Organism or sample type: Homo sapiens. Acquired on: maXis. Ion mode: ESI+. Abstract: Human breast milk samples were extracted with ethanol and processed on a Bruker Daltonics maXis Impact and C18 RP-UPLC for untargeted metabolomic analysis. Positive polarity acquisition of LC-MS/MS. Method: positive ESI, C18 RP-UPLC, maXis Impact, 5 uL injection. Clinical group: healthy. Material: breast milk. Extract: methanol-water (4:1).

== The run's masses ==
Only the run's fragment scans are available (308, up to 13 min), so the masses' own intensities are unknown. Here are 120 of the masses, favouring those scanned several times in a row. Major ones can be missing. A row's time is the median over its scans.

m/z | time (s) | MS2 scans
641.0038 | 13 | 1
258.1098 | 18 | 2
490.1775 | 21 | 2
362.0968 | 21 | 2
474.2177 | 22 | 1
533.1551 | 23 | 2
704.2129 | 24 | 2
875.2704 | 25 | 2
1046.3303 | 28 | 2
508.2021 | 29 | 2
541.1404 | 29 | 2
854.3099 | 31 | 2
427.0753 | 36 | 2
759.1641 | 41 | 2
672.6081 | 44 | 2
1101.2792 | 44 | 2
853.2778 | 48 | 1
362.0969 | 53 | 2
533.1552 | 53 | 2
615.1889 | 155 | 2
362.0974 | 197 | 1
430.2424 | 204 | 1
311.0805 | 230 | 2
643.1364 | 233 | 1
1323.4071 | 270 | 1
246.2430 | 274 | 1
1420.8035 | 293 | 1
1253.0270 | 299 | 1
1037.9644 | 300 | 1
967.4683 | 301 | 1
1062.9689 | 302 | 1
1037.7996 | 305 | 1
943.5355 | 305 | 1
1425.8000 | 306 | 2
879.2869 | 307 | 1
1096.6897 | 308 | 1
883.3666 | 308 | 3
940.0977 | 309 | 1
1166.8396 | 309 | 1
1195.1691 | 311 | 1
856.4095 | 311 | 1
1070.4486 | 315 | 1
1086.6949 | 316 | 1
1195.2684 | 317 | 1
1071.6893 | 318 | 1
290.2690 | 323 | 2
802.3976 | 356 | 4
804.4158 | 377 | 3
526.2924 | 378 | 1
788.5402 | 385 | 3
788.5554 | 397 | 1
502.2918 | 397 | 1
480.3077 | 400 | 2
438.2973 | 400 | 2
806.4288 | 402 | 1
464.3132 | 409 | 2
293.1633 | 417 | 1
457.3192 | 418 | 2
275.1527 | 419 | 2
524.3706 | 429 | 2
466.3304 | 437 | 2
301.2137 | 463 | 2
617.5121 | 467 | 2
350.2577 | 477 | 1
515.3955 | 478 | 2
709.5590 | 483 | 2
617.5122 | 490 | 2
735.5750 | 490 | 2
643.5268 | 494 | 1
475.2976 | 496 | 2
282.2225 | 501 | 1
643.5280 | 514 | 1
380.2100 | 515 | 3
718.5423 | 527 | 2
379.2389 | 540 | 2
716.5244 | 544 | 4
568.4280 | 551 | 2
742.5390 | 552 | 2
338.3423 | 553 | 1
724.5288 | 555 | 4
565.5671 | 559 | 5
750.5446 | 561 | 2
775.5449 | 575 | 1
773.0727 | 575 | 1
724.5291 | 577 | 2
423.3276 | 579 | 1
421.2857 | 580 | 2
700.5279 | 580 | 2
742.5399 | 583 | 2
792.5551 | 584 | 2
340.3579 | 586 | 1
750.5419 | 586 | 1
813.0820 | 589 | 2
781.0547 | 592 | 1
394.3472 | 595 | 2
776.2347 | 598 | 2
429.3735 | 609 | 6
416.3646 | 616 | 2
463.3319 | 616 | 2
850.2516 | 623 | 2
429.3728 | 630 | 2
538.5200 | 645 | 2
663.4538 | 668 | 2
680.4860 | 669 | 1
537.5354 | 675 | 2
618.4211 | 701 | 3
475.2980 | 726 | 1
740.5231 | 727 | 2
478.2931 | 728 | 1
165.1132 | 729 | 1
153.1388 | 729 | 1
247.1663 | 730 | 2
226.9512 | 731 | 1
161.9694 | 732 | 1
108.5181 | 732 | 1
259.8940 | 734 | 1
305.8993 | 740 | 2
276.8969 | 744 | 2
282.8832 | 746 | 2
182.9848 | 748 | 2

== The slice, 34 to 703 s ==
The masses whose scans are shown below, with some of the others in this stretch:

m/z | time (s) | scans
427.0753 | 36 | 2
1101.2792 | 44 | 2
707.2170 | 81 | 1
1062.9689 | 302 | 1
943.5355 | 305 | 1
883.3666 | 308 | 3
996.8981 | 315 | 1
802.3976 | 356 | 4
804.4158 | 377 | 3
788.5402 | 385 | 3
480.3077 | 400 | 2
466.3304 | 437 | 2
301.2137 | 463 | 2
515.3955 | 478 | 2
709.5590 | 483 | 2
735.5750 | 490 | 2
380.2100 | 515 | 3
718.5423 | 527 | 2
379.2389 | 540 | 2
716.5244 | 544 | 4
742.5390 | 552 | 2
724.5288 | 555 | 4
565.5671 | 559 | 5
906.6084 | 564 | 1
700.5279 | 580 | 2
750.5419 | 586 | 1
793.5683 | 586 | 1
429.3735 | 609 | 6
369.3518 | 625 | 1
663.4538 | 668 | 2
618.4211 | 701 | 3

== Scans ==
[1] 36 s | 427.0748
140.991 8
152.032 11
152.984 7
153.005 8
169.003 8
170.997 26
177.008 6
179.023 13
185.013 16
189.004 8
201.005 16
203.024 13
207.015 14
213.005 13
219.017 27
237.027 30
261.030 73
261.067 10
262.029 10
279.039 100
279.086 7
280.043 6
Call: Candidate ion formulas, none certain: C16H19N4O6S2+, score 0.09. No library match.

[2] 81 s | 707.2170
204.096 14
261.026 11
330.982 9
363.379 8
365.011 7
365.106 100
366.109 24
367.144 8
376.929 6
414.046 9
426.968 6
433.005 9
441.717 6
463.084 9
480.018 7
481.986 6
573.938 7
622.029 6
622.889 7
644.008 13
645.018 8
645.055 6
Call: Ion formula probably C33H39O17+. (p = 0.52).
Peaks: 365.106 = C14H21O11+

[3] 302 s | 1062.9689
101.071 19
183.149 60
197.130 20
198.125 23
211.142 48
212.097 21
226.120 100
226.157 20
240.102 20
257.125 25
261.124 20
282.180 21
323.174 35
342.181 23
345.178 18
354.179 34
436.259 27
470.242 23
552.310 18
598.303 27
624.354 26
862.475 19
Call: Small ions: 101.071 C4H9N2O+. No formula scored well. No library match.

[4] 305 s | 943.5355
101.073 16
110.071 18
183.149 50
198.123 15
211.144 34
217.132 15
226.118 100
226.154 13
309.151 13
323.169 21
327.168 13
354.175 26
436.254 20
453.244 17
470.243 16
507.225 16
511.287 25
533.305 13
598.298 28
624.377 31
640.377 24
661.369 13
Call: Small ions: 110.071 C5H8N3+. Possible markers: 110.071 (histidine immonium). No formula scored well. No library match.

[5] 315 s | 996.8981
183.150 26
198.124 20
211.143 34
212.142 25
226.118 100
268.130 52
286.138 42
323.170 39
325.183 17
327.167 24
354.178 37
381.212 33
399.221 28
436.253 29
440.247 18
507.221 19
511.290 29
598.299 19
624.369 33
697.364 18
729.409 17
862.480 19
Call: Ion formula probably C64H118NO6+. This scan alone may not settle the call.

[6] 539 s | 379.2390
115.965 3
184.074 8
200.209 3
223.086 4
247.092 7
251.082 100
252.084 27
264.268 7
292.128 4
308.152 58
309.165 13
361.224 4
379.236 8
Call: Candidate ion formulas, none certain: C24H31N2O2+, score 0.46. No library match.

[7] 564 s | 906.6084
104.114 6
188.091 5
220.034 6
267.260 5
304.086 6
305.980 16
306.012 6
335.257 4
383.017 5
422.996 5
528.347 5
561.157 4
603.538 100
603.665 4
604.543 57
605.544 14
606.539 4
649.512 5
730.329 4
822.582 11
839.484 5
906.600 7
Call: [M+H]+ of C47H88NO13P; a weak lead is CCCCCC=CCC=CCCCCCCCC(=O)OC(COC(=O)CCCCCCCCCCCCCCCCC)COP(=O)(O)OCCNCC1(O)OCC(O)C(O)C1O or something close to it. (p = 0.52). Likely class: Glycerophospholipids.
Chance of each structure for C47H88NO13P [M+H]+: CCCCCC=CCC=CCCCCCCCC(=O)OC(COC(=O)CCCCCCCCCCCCCCCCC)COP(=O)(O)OCCNCC1(O)OCC(O)C(O)C1O: 29% | something else: 71%
Peaks: 188.091 = C8H14NO4+ | 335.257 = C21H35O3+ | 528.347 = C28H51NO6P+ | 603.538 = C39H71O4+ | 604.543 = C35H75NO4P+ | 822.582 = C43H85NO11P+ loss of C4H4O2 | 906.600 = C47H89NO13P+ (precursor)

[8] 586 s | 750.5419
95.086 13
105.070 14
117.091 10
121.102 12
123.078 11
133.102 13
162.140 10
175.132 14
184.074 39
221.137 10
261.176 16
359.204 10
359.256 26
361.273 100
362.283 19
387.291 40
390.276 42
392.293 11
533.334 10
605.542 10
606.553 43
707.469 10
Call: The ion is C43H77NO7P+. (p = 0.98). Likely class: Glycerophospholipids.
Peaks: 95.086 = C7H11+ | 105.070 = C8H9+ | 117.091 = C6H13O2+ | 121.102 = C9H13+ | 175.132 = C9H19O3+ | 184.074 = C5H15NO4P+ | 361.273 = C23H37O3+ | 387.291 = C25H39O3+ | 390.276 = C20H41NO4P+

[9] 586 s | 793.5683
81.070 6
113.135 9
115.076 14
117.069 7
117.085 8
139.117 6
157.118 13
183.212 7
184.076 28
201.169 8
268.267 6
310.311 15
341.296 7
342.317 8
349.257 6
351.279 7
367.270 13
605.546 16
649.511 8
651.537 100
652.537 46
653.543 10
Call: Ion formula probably C44H83NaO8P+. Another ion of the same compound would help confirm this. (p = 0.64).
Peaks: 81.070 = C6H9+ | 117.069 = C9H9+ | 605.546 = C37H74NaO4+ | 651.537 = C43H71O4+

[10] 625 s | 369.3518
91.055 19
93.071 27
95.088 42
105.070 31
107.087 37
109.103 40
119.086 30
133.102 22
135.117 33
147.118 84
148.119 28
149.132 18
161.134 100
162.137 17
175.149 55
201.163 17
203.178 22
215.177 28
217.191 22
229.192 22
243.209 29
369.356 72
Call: Small ions: 149.132 C11H17+, 135.117 C10H15+, 119.086 C9H11+, 105.070 C8H9+, 91.055 C7H7+. Possible markers: 91.055 (benzyl or tropylium). No formula scored well. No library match.

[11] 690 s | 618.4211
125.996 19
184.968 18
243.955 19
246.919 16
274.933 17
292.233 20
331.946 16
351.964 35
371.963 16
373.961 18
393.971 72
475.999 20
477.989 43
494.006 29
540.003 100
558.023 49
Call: Ion formula probably C32H60NO10+. The call may need more than this one scan. Much of the strong signal is not assigned to this ion.

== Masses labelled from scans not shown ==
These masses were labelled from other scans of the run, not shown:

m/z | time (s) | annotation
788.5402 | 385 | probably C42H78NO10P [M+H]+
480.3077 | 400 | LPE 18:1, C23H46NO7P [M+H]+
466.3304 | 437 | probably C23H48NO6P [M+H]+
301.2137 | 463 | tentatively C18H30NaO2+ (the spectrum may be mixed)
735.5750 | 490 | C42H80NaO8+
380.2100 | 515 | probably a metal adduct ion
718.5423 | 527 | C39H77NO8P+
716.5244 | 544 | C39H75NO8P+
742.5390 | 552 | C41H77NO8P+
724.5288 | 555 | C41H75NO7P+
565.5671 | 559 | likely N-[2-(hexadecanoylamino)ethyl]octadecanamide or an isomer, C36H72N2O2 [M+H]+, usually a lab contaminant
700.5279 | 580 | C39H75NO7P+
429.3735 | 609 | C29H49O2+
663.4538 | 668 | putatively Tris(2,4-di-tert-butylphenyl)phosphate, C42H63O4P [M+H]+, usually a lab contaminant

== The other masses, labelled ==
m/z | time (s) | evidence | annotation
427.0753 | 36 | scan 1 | not assigned
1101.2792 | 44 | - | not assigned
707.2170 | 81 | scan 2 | tentatively C33H39O17+
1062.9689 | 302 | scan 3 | not assigned
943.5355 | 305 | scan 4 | not assigned
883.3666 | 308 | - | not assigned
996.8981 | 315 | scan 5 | tentatively C64H118NO6+
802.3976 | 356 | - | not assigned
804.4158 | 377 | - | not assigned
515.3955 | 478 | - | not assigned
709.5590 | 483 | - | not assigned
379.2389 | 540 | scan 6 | not assigned
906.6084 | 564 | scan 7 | tentatively CCCCCC=CCC=CCCCCCCCC(=O)OC(COC(=O)CCCCCCCCCCCCCCCCC)COP(=O)(O)OCCNCC1(O)OCC(O)C(O)C1O or an isomer, C47H88NO13P [M+H]+
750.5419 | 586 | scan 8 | C43H77NO7P+
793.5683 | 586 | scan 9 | tentatively C44H83NaO8P+
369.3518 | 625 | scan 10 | not assigned
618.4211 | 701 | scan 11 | tentatively C32H60NO10+ (the spectrum may be mixed)